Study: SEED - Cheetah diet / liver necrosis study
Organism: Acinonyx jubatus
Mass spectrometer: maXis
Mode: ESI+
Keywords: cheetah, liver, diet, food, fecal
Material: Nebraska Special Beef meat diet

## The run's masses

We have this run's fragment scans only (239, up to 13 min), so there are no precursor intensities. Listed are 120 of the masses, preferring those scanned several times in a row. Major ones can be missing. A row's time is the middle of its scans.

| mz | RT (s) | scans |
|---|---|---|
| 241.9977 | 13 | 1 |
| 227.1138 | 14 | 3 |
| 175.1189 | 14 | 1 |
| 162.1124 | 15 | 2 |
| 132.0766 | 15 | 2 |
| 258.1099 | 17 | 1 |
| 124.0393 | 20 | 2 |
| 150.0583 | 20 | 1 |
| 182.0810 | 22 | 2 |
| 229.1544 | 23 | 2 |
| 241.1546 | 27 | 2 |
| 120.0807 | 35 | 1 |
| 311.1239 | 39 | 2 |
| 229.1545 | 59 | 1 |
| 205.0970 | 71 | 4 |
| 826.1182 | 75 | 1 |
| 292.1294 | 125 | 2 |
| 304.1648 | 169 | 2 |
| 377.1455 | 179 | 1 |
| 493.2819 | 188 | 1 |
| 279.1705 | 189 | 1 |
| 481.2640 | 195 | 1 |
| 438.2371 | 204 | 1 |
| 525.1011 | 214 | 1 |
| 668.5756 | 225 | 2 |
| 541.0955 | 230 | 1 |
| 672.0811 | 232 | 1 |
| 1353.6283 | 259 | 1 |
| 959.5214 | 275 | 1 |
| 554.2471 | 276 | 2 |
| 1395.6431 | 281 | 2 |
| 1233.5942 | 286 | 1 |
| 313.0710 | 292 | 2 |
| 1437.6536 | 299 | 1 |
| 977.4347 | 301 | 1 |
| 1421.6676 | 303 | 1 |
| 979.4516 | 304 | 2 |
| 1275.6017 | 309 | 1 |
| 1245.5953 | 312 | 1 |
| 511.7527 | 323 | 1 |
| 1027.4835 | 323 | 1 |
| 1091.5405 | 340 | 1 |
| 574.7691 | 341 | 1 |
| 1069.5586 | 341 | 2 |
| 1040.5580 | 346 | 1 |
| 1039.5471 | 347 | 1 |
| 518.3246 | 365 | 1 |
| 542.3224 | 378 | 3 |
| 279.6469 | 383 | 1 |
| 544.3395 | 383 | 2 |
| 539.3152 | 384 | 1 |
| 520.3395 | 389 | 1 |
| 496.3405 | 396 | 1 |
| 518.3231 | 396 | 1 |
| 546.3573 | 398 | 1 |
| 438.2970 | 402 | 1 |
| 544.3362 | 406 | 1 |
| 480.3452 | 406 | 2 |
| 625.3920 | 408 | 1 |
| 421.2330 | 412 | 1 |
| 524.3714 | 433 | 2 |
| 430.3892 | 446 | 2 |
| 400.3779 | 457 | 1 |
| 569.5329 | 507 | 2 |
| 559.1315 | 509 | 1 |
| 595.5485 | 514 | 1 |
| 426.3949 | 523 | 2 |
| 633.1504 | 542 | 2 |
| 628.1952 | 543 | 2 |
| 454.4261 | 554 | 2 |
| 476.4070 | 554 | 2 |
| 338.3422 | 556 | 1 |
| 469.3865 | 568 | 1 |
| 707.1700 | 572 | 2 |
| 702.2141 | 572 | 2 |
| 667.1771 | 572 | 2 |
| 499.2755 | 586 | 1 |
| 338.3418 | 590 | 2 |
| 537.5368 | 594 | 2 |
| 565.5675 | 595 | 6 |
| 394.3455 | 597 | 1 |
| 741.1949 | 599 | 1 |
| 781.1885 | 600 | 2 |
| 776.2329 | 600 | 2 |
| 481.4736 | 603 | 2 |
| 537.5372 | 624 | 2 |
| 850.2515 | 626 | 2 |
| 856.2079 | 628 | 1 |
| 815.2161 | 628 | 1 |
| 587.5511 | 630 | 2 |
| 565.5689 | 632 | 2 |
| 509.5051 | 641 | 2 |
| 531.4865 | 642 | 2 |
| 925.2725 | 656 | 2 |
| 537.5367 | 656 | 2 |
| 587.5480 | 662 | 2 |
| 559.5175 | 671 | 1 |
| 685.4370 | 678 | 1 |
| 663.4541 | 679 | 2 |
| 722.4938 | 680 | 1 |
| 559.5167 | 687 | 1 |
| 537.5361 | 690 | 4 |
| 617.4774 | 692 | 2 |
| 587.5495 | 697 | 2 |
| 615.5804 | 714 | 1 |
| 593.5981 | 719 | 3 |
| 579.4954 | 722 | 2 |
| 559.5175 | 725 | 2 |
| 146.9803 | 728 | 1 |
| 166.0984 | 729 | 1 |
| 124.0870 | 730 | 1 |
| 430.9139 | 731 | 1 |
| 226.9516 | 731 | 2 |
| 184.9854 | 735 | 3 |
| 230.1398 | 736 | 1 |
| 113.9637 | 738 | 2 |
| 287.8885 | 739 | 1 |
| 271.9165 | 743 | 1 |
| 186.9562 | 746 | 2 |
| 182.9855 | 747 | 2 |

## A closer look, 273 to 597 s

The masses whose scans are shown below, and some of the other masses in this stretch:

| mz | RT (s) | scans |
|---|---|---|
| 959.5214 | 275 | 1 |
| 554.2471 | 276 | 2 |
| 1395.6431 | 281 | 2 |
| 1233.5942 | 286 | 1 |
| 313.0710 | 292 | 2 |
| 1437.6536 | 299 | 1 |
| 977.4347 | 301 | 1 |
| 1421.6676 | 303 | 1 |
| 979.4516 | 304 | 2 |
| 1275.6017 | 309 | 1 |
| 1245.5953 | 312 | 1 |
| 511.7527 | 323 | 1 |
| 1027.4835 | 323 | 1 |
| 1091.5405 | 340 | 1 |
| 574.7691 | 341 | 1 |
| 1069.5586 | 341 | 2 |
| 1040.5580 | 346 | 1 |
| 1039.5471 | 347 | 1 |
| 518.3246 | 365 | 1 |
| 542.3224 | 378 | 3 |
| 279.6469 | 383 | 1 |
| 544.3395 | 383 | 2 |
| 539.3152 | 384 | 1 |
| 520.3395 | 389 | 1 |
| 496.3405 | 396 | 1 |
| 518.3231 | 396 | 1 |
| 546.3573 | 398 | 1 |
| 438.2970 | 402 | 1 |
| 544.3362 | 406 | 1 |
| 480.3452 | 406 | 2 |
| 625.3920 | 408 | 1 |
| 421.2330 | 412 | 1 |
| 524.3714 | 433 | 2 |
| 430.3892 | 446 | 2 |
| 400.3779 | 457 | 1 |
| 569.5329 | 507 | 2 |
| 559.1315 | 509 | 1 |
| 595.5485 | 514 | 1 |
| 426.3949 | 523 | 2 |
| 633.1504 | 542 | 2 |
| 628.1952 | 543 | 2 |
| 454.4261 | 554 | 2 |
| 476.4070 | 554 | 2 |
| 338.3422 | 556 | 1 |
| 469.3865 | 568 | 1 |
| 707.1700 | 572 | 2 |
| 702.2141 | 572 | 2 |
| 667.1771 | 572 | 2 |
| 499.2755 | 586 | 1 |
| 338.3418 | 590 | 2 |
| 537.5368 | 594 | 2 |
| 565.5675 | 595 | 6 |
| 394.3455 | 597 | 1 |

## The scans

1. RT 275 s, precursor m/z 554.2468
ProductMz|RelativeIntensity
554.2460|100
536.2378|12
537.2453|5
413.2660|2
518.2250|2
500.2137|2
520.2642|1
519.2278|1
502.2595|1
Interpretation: Neutral losses: 2 H2O to 518.2250, 3 H2O to 500.2137. Formula: undetermined. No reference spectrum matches.

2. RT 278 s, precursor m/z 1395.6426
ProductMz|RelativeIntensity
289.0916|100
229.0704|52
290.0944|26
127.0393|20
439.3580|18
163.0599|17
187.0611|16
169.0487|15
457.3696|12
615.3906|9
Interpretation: Low-mass fragments fit 127.0393 C6H7O3+. Formula: undetermined. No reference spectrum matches.

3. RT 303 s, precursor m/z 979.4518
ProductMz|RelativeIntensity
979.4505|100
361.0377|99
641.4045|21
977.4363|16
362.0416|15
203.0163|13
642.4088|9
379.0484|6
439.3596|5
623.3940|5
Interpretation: [M+Na]+ of C47H72O20; probably Betavulgaroside III, CC1(C)CCC2(C(=O)OC3OC(CO)C(O)C(O)C3O)CCC3(C)C(=CCC4C5(C)CCC(OC6OC(C(=O)O)C(O)C(OC(OCC(=O)O)C(O)C(=O)O)C6O)C(C)(C)C5CCC43C)C2C1 or a near isomer. Estimated probability 0.77. Likely class: Prenol lipids.
Peak formulas, by exact mass:
- 979.4505 = precursor
- 379.0484 = C11H16NaO13+
- 361.0377 = C11H14NaO12+
- 203.0163 = C5H8NaO7+

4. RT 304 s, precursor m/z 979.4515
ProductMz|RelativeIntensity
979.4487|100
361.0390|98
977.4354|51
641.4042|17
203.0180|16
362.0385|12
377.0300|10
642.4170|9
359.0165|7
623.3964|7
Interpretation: [M+Na]+ of C47H72O20; probably Betavulgaroside III, CC1(C)CCC2(C(=O)OC3OC(CO)C(O)C(O)C3O)CCC3(C)C(=CCC4C5(C)CCC(OC6OC(C(=O)O)C(O)C(OC(OCC(=O)O)C(O)C(=O)O)C6O)C(C)(C)C5CCC43C)C2C1 or a near isomer. Estimated probability 0.76. Likely class: Prenol lipids.
Peak formulas, by exact mass:
- 979.4487 = precursor
- 203.0180 = C7H7O7+

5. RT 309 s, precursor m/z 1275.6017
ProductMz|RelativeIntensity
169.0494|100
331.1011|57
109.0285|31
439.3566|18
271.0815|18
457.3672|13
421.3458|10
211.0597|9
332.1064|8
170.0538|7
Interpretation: [M+H]+ of C61H94O28; probably Soyasaponin Af, CC(=O)OCC1OC(OC2C(O)COC(OC3C(O)C(C)(C)CC4C5=CCC6C7(C)CCC(OC8OC(C(=O)O)C(O)C(O)C8OC8OC(CO)C(O)C(O)C8O)C(C)(CO)C7CCC6(C)C5(C)CCC43C)C2O)C(OC(C)=O)C(OC(C)=O)C1OC(C)=O or a near isomer. Estimated probability 0.78. Likely class: Organooxygen compounds.
Peak formulas, by exact mass:
- 457.3672 = C30H49O3+
- 439.3566 = C30H47O2+
- 421.3458 = C30H45O+
- 331.1011 = C14H19O9+
- 271.0815 = C12H15O7+
- 211.0597 = C10H11O5+
- 169.0494 = C8H9O4+
- 109.0285 = C6H5O2+

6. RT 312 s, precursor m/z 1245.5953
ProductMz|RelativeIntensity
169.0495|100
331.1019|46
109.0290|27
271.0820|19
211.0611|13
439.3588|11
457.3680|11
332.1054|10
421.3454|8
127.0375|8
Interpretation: [M+H]+ of C60H92O27; a weak lead is Soyasaponin Ah, CC(=O)OCC1OC(OC2C(O)COC(OC3C(O)C(C)(C)CC4C5=CCC6C7(C)CCC(OC8OC(C(=O)O)C(O)C(O)C8OC8OCC(O)C(O)C8O)C(C)(CO)C7CCC6(C)C5(C)CCC43C)C2O)C(OC(C)=O)C(OC(C)=O)C1OC(C)=O or something close to it. Estimated probability 0.69. Likely class: Prenol lipids.
Peak formulas, by exact mass:
- 457.3680 = C30H49O3+
- 421.3454 = C30H45O+
- 331.1019 = C14H19O9+
- 271.0820 = C12H15O7+
- 169.0495 = C8H9O4+
- 109.0290 = C6H5O2+

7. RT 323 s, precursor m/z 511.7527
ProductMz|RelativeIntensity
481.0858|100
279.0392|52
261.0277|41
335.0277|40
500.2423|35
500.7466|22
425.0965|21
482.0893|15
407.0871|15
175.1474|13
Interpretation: Formula: undetermined. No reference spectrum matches.

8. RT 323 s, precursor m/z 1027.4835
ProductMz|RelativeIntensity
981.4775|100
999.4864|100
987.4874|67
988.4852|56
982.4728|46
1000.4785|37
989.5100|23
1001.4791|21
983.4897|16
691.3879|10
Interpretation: Neutral losses: CO to 999.4864, CH2O2 to 981.4775. Formula: undetermined. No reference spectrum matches.

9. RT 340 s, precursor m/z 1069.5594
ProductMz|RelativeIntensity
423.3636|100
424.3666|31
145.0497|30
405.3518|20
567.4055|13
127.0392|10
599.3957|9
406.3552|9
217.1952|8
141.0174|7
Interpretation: [M+H]+ of C54H84O21; probably Soyasaponin bg, CC1=C(O)C(=O)CC(OC2CC(C)(C)CC3C4=CCC5C6(C)CCC(OC7OC(C(=O)O)C(O)C(O)C7OC7OC(CO)C(O)C(O)C7OC7OC(C)C(O)C(O)C7O)C(C)(CO)C6CCC5(C)C4(C)CCC23C)O1 or a near isomer. Estimated probability 0.71.
Peak formulas, by exact mass:
- 599.3957 = C36H55O7+
- 423.3636 = C30H47O+
- 405.3518 = C30H45+
- 217.1952 = C16H25+
- 145.0497 = C6H9O4+
- 141.0174 = C6H5O4+
- 127.0392 = C6H7O3+

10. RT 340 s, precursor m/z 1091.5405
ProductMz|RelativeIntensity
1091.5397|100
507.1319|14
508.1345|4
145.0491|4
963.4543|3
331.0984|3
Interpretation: Elutes with scan 9, and the two masses fit one molecule, C54H84O21, as [M+H]+ there and [M+Na]+ here. [M+Na]+ of C54H84O21; a weak lead is Soyasaponin bg, CC1=C(O)C(=O)CC(OC2CC(C)(C)CC3C4=CCC5C6(C)CCC(OC7OC(C(=O)O)C(O)C(O)C7OC7OC(CO)C(O)C(O)C7OC7OC(C)C(O)C(O)C7O)C(C)(CO)C6CCC5(C)C4(C)CCC23C)O1 or something close to it. Estimated probability 0.60. Likely class: Prenol lipids.
Peak formulas, by exact mass:
- 1091.5397 = precursor
- 507.1319 = C18H28NaO15+
- 331.0984 = C12H20NaO9+
- 145.0491 = C6H9O4+

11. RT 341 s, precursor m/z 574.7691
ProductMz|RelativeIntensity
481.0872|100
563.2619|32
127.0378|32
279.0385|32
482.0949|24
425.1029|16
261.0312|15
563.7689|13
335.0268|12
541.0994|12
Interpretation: Formula: undetermined. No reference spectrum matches.

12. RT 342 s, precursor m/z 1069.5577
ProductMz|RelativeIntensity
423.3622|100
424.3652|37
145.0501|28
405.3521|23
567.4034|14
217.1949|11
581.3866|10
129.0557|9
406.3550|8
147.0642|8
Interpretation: [M+H]+ of C54H84O21; probably Soyasaponin bg, CC1=C(O)C(=O)CC(OC2CC(C)(C)CC3C4=CCC5C6(C)CCC(OC7OC(C(=O)O)C(O)C(O)C7OC7OC(CO)C(O)C(O)C7OC7OC(C)C(O)C(O)C7O)C(C)(CO)C6CCC5(C)C4(C)CCC23C)O1 or a near isomer. Estimated probability 0.71.
Peak formulas, by exact mass:
- 423.3622 = C30H47O+
- 405.3521 = C30H45+
- 217.1949 = C16H25+
- 147.0642 = C6H11O4+
- 145.0501 = C6H9O4+

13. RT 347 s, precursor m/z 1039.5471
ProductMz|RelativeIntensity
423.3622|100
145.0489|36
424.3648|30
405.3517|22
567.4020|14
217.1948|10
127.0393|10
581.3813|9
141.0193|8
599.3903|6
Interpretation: [M+H]+ of C53H82O20; probably 3-Rha(1-2)Ara(1-2)GluA-22-DDMP Soyasaponenol B (NMR), CC1=C(O)C(=O)CC(OC2CC(C)(C)CC3C4=CCC5C6(C)CCC(OC7OC(C(=O)O)C(O)C(O)C7OC7OCC(O)C(O)C7OC7OC(C)C(O)C(O)C7O)C(C)(CO)C6CCC5(C)C4(C)CCC23C)O1 or a near isomer. Estimated probability 0.79. Likely class: Organooxygen compounds.
Peak formulas, by exact mass:
- 581.3813 = C36H53O6+
- 423.3622 = C30H47O+
- 405.3517 = C30H45+
- 217.1948 = C16H25+
- 145.0489 = C6H9O4+
- 127.0393 = C6H7O3+

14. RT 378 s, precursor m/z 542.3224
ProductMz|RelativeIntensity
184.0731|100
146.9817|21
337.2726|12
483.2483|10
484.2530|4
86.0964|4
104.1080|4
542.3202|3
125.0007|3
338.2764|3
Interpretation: Tentative composition C26H50NNaO7P+. Estimated probability 0.87. Likely class: Glycerophospholipids.
Peak formulas, by exact mass:
- 542.3202 = precursor
- 483.2483 = C23H41NaO7P+ loss of C3H9N
- 146.9817 = C2H5NaO4P+

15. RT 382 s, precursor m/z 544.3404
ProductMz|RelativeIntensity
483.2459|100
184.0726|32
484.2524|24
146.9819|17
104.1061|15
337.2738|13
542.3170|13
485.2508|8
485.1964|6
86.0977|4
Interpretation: The ion is C28H51NO7P+. A better scan would help confirm this. Much of the strong signal is not assigned to this ion.

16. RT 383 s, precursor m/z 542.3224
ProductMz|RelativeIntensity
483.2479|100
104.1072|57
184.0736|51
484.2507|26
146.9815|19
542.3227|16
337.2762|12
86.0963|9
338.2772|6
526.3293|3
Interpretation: Probably LPC 18:2, C26H50NO7P, as [M+Na]+. Estimated probability 0.81.
Peak formulas, by exact mass:
- 542.3227 = precursor
- 483.2479 = C23H41NaO7P+ loss of C3H9N
- 337.2762 = C24H35N+•
- 146.9815 = C2H5NaO4P+
- 104.1072 = C5H14NO+
- 86.0963 = C5H12N+

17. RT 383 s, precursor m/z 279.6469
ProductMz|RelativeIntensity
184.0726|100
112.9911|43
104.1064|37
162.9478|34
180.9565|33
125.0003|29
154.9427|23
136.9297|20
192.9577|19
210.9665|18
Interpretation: Formula: undetermined. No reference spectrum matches.

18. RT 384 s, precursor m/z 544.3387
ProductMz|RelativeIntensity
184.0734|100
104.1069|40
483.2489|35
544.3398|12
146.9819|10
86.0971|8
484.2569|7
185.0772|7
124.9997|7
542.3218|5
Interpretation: Probably LPC 20:4, C28H50NO7P, as [M+H]+. Estimated probability 0.73.
Peak formulas, by exact mass:
- 544.3398 = precursor
- 184.0734 = C5H15NO4P+
- 124.9997 = C2H6O4P+
- 104.1069 = C5H14NO+
- 86.0971 = C5H12N+

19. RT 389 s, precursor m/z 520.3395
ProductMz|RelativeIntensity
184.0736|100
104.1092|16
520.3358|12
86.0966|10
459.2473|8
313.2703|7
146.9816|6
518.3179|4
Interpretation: Tentatively the lipid LPC 18:2 (C26H50NO7P, [M+H]+). Estimated probability 0.54.
Peak formulas, by exact mass:
- 520.3358 = precursor
- 184.0736 = C5H15NO4P+
- 86.0966 = C5H12N+

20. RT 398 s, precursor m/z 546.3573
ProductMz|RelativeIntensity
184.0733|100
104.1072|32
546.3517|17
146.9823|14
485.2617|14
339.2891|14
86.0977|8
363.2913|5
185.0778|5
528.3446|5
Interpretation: Probably LPC 20:3, C28H52NO7P, as [M+H]+. Estimated probability 0.71.
Peak formulas, by exact mass:
- 546.3517 = precursor
- 528.3446 = C28H51NO6P+ loss of H2O
- 339.2891 = C21H39O3+
- 184.0733 = C5H15NO4P+
- 104.1072 = C5H14NO+

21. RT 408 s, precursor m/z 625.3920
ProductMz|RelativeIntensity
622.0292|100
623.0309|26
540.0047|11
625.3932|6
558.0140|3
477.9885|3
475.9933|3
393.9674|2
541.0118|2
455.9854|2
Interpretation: Tentative composition C34H57O10+. The call may need more than this one scan. Much of the strong signal is not assigned to this ion.

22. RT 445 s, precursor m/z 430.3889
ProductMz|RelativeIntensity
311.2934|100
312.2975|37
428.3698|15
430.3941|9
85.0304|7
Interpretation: [M]+ of C25H52NO4; a weak lead is bis(2-hydroxyethyl)-methyl-(2-octadecanoyloxyethyl)azanium, CCCCCCCCCCCCCCCCCC(=O)OCC[N+](C)(CCO)CCO or something close to it. Estimated probability 0.61.
Peak formulas, by exact mass:
- 311.2934 = C20H39O2+

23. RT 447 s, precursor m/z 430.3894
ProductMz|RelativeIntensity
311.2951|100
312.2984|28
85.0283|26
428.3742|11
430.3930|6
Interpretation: Tentative composition C25H52NO4+. Estimated probability 0.87.
Peak formulas, by exact mass:
- 430.3930 = precursor
- 311.2951 = C20H39O2+
- 85.0283 = C4H5O2+
Structure candidates for C25H52NO4 [M]+, most likely first:
- bis(2-hydroxyethyl)-methyl-(2-octadecanoyloxyethyl)azanium, CCCCCCCCCCCCCCCCCC(=O)OCC[N+](C)(CCO)CCO, p=45%
- something else, p=55%

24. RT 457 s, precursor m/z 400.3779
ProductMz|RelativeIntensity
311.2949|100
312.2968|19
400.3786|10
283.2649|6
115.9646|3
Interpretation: Tentative composition C24H50NO3+. Estimated probability 0.90.
Peak formulas, by exact mass:
- 400.3786 = precursor
- 311.2949 = C20H39O2+ loss of C4H11NO
Structure candidates for C24H50NO3 [M]+, most likely first:
- 2-hydroxyethyl-dimethyl-(2-octadecanoyloxyethyl)azanium, CCCCCCCCCCCCCCCCCC(=O)OCC[N+](C)(C)CCO, p=42%
- something else, p=58%

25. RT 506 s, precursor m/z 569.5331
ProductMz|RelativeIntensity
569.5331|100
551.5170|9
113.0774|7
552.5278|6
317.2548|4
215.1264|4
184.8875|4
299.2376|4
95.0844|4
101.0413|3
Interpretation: Likely inorganic or metal-containing ion. A better scan would help confirm this. Estimated probability 0.78.

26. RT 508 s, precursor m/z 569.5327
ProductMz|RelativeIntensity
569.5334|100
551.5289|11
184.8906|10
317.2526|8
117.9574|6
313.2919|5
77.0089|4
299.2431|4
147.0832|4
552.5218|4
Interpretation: Likely inorganic or metal-containing ion. Estimated probability 0.80.

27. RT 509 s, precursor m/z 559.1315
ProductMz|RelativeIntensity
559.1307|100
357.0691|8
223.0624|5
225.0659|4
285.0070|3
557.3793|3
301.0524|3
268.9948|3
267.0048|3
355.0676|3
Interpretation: Likely siloxane background ion. A better scan would help confirm this. Estimated probability 0.93.

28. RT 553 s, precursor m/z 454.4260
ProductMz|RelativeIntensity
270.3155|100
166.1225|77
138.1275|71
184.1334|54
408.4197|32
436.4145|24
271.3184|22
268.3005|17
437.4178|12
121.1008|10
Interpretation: [M+H]+ of C28H55NO3; a weak lead is 10-(octadecylamino)-10-oxodecanoic acid, CCCCCCCCCCCCCCCCCCNC(=O)CCCCCCCCC(=O)O or something close to it. Estimated probability 0.69. Likely class: Fatty Acyls.
Peak formulas, by exact mass:
- 436.4145 = C28H54NO2+ loss of H2O
- 408.4197 = C27H54NO+ loss of CH2O2
- 270.3155 = C18H40N+
- 268.3005 = C18H38N+
- 184.1334 = C10H18NO2+
- 166.1225 = C10H16NO+
- 138.1275 = C9H16N+
- 121.1008 = C9H13+

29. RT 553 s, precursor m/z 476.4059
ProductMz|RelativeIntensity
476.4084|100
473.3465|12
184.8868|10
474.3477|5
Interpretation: Comes out with scan 28, and together they fit one molecule, C28H55NO3, as [M+H]+ there and [M+Na]+ here. That would make the ion C28H55NNaO3+.

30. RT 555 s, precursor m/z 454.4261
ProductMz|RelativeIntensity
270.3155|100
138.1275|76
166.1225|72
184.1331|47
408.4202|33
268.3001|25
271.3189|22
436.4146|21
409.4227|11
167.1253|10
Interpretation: [M+H]+ of C28H55NO3; a weak lead is 10-(octadecylamino)-10-oxodecanoic acid, CCCCCCCCCCCCCCCCCCNC(=O)CCCCCCCCC(=O)O or something close to it. Estimated probability 0.69. Likely class: Fatty Acyls.
Peak formulas, by exact mass:
- 436.4146 = C28H54NO2+ loss of H2O
- 408.4202 = C27H54NO+ loss of CH2O2
- 270.3155 = C18H40N+
- 268.3001 = C18H38N+
- 184.1331 = C10H18NO2+
- 166.1225 = C10H16NO+
- 138.1275 = C9H16N+

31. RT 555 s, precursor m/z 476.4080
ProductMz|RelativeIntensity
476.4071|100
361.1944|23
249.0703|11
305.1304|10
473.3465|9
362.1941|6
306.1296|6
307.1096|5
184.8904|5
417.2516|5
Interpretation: Elutes with scan 28, and together they fit one molecule, C28H55NO3, as [M+H]+ there and [M+Na]+ here. The ion is then C28H55NNaO3+.

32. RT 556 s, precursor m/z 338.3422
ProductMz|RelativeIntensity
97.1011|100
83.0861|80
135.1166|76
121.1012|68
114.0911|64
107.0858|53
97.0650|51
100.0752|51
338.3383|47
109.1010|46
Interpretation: Ion C22H44NO+, likely [M+H]+ of C22H43NO; structure open. Estimated probability 0.96. Likely class: Fatty Acyls.
Peak formulas, by exact mass:
- 338.3383 = precursor
- 135.1166 = C10H15+
- 121.1012 = C9H13+
- 114.0911 = C6H12NO+
- 109.1010 = C8H13+
- 107.0858 = C8H11+
- 100.0752 = C5H10NO+
- 97.1011 = C7H13+
- 97.0650 = C6H9O+
- 83.0861 = C6H11+

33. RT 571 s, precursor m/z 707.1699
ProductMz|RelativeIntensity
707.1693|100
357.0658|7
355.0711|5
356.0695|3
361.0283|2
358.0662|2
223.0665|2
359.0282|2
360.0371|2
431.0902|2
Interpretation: Formula: undetermined. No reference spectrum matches.

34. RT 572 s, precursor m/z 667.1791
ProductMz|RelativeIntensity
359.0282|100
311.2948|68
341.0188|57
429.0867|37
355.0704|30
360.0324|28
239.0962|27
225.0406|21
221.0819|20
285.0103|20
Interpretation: Likely siloxane background ion. Estimated probability 0.95.

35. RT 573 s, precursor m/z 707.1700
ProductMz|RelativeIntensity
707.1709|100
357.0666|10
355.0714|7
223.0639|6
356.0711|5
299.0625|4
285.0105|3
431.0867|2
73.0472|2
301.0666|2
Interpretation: Likely siloxane background ion. A better scan would help confirm this. Estimated probability 0.93.

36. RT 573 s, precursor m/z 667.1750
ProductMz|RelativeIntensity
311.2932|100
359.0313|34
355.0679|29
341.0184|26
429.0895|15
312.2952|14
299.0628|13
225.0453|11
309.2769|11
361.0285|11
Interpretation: Likely siloxane background ion. Estimated probability 0.95.

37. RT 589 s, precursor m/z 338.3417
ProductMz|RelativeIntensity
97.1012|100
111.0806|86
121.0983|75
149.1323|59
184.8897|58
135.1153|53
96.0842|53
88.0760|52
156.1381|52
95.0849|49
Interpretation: Probably FA 22:1 amide, C22H43NO, as [M+H]+. Estimated probability 0.73.
Peak formulas, by exact mass:
- 156.1381 = C9H18NO+
- 149.1323 = C11H17+
- 111.0806 = C7H11O+
- 97.1012 = C7H13+
- 95.0849 = C7H11+
- 88.0760 = C4H10NO+

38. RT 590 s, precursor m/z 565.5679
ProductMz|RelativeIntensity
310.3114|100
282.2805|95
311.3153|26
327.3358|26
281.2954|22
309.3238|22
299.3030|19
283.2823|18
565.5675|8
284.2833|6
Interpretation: Tentative composition C36H73N2O2+. The call may need more than this one scan.

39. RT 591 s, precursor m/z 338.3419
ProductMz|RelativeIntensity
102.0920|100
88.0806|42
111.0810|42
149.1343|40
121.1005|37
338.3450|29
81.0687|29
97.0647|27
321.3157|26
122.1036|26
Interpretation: Ion C22H44NO+, likely [M+H]+ of C22H43NO; structure open. Estimated probability 0.72.
Peak formulas, by exact mass:
- 338.3450 = precursor
- 321.3157 = C22H41O+ loss of NH3
- 121.1005 = C9H13+
- 111.0810 = C7H11O+
- 102.0920 = C5H12NO+
- 97.0647 = C6H9O+

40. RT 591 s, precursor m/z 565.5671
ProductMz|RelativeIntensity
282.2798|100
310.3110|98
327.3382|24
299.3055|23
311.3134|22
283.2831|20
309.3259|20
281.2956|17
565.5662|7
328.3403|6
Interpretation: [M+H]+ of C36H72N2O2; probably N-[2-(hexadecanoylamino)ethyl]octadecanamide, CCCCCCCCCCCCCCCCCC(=O)NCCNC(=O)CCCCCCCCCCCCCCC or a near isomer. Estimated probability 0.73. Likely class: Fatty Acyls.
Peak formulas, by exact mass:
- 565.5662 = precursor
- 327.3382 = C20H43N2O+
- 310.3110 = C20H40NO+
- 309.3259 = C20H41N2+
- 299.3055 = C18H39N2O+
- 282.2798 = C18H36NO+
- 281.2956 = C18H37N2+

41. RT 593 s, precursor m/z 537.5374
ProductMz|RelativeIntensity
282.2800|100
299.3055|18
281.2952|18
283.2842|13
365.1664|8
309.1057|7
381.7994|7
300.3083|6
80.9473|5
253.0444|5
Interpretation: [M+H]+ of C34H68N2O2; a weak lead is N-[2-(hexadecanoylamino)ethyl]hexadecanamide, CCCCCCCCCCCCCCCC(=O)NCCNC(=O)CCCCCCCCCCCCCCC or something close to it. A better scan would help confirm this. Estimated probability 0.56.
Peak formulas, by exact mass:
- 299.3055 = C18H39N2O+
- 282.2800 = C18H36NO+
- 281.2952 = C18H37N2+

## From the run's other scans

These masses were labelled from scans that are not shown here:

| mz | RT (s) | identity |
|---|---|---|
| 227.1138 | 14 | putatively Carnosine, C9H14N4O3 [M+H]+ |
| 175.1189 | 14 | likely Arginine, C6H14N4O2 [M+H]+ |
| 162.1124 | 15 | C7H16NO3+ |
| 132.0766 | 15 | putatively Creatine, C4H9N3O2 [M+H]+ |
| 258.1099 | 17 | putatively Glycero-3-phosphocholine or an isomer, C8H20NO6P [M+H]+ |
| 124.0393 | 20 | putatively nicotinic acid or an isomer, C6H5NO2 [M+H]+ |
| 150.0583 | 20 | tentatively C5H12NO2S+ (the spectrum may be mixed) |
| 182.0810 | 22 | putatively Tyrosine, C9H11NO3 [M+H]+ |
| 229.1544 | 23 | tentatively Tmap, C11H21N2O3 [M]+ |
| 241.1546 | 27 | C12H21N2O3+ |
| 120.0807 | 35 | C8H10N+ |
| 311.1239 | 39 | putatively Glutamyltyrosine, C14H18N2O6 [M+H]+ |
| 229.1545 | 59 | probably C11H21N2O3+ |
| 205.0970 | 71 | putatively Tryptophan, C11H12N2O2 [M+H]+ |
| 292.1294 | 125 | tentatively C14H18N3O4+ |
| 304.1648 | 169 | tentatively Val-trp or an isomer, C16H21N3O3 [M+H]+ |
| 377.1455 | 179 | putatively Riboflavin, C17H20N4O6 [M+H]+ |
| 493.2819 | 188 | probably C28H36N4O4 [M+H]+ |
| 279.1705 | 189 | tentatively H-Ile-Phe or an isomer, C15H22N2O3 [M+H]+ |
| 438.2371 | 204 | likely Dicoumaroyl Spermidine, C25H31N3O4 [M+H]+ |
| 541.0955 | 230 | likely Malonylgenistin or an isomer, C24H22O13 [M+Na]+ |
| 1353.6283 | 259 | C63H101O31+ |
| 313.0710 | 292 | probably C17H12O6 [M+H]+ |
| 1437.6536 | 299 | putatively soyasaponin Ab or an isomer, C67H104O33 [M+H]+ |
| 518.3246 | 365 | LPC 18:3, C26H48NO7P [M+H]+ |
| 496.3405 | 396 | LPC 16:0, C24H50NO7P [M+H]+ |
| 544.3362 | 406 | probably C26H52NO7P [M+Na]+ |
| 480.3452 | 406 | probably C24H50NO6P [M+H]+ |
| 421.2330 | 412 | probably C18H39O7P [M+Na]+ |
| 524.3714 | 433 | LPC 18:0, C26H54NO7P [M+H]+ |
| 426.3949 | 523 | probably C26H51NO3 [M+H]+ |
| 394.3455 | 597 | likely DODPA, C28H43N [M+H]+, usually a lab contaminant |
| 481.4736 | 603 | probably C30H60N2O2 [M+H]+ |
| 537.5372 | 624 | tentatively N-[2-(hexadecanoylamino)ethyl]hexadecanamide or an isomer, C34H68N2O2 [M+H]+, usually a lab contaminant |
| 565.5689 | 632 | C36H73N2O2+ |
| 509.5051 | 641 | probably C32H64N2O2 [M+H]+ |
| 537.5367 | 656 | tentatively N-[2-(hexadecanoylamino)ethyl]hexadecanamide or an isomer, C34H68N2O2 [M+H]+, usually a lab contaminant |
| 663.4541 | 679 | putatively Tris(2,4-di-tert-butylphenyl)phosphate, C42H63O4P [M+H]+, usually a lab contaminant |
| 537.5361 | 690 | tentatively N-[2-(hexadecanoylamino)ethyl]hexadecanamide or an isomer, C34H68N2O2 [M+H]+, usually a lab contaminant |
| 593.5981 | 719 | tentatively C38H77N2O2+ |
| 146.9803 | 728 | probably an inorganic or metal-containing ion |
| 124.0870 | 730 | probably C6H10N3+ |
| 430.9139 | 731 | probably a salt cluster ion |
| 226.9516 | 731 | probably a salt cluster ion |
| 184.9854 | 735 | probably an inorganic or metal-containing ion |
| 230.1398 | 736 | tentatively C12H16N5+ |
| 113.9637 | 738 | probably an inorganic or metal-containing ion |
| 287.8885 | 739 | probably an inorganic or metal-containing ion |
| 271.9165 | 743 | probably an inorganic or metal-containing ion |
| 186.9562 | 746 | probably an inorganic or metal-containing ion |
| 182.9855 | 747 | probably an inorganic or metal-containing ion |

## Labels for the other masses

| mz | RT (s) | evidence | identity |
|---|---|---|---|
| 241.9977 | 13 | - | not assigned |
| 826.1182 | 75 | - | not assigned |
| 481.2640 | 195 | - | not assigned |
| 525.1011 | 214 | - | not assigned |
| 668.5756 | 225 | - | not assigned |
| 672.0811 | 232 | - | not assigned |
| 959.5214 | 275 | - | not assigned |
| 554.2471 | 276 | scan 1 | not assigned |
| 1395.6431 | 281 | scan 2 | not assigned |
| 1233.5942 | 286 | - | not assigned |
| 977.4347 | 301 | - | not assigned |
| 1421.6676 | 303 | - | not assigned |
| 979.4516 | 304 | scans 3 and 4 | likely Betavulgaroside III or an isomer, C47H72O20 [M+Na]+ |
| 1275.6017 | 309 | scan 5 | likely Soyasaponin Af or an isomer, C61H94O28 [M+H]+ |
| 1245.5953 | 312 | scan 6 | tentatively Soyasaponin Ah or an isomer, C60H92O27 [M+H]+ |
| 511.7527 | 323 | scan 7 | not assigned |
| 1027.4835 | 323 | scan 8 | not assigned |
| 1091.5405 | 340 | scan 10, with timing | probably [M+Na]+ of the molecule that gives 1069.5586 (likely Soyasaponin bg or an isomer) |
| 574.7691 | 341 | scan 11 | not assigned |
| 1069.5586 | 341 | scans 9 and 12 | likely Soyasaponin bg or an isomer, C54H84O21 [M+H]+ |
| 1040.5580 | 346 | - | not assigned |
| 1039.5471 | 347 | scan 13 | likely 3-Rha(1-2)Ara(1-2)GluA-22-DDMP Soyasaponenol B (NMR) or an isomer, C53H82O20 [M+H]+ |
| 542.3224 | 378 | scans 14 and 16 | likely LPC 18:2, C26H50NO7P [M+Na]+ |
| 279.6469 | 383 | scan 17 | not assigned |
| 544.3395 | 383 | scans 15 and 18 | likely LPC 20:4, C28H50NO7P [M+H]+ |
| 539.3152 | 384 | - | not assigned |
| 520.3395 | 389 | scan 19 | tentatively LPC 18:2, C26H50NO7P [M+H]+ |
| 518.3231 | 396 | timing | probably [M+Na]+ of the molecule that gives 496.3405 (LPC 16:0) |
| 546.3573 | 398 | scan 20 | likely LPC 20:3, C28H52NO7P [M+H]+ |
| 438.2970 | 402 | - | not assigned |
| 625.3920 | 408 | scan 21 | tentatively C34H57O10+ (the spectrum may be mixed) |
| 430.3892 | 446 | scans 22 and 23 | tentatively bis(2-hydroxyethyl)-methyl-(2-octadecanoyloxyethyl)azanium or an isomer, C25H52NO4 [M]+, usually a lab contaminant |
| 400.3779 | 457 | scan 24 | tentatively C24H50NO3+ |
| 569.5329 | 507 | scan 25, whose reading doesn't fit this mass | not assigned |
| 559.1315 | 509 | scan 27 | probably a siloxane background ion |
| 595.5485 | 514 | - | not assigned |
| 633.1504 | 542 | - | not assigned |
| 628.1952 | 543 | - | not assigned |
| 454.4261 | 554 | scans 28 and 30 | tentatively 10-(octadecylamino)-10-oxodecanoic acid or an isomer, C28H55NO3 [M+H]+, usually a lab contaminant |
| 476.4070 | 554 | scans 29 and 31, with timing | probably [M+Na]+ of the molecule that gives 454.4261 (tentatively 10-(octadecylamino)-10-oxodecanoic acid or an isomer), usually a lab contaminant |
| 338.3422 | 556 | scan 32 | probably C22H43NO [M+H]+ |
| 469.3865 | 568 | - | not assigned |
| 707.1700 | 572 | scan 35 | probably a siloxane background ion |
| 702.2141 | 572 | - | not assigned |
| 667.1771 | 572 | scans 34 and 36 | probably a siloxane background ion |
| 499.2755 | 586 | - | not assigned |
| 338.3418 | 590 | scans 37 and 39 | likely FA 22:1 amide, C22H43NO [M+H]+, usually a lab contaminant |
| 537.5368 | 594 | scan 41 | tentatively N-[2-(hexadecanoylamino)ethyl]hexadecanamide or an isomer, C34H68N2O2 [M+H]+, usually a lab contaminant |
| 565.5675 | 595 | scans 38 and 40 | likely N-[2-(hexadecanoylamino)ethyl]octadecanamide or an isomer, C36H72N2O2 [M+H]+, usually a lab contaminant |
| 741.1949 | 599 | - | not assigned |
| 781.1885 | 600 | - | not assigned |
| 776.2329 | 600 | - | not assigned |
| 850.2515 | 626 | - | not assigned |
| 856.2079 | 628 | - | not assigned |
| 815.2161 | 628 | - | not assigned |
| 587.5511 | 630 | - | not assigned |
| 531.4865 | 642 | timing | probably [M+Na]+ of the molecule that gives 509.5051 (C32H64N2O2) |
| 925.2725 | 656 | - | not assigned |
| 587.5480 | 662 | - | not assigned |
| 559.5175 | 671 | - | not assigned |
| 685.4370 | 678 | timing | probably [M+Na]+ of the molecule that gives 663.4541 (putatively Tris(2,4-di-tert-butylphenyl)phosphate), usually a lab contaminant |
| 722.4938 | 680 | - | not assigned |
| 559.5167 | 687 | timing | probably [M+Na]+ of the molecule that gives 537.5361 (tentatively N-[2-(hexadecanoylamino)ethyl]hexadecanamide or an isomer), usually a lab contaminant |
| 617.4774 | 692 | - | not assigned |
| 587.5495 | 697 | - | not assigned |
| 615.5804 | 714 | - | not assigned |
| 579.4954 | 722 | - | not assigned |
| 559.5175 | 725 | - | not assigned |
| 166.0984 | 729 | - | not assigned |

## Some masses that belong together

- At 341 s, 2 masses probably come from one molecule, likely Soyasaponin bg or an isomer (C54H84O21): 1069.5586 [M+H]+ and 1091.5405 [M+Na]+.
- At 396 s, 2 masses probably come from one molecule, LPC 16:0 (C24H50NO7P): 496.3405 [M+H]+ and 518.3231 [M+Na]+.
- At 554 s, 2 masses probably come from one molecule, tentatively 10-(octadecylamino)-10-oxodecanoic acid or an isomer (C28H55NO3), usually a lab contaminant: 454.4261 [M+H]+ and 476.4070 [M+Na]+.
- At 641 s, 2 masses probably come from one molecule, C32H64N2O2: 509.5051 [M+H]+ and 531.4865 [M+Na]+.
- At 679 s, 2 masses probably come from one molecule, putatively Tris(2,4-di-tert-butylphenyl)phosphate (C42H63O4P), usually a lab contaminant: 663.4541 [M+H]+ and 685.4370 [M+Na]+.
- At 690 s, 2 masses probably come from one molecule, tentatively N-[2-(hexadecanoylamino)ethyl]hexadecanamide or an isomer (C34H68N2O2), usually a lab contaminant: 537.5361 [M+H]+ and 559.5167 [M+Na]+.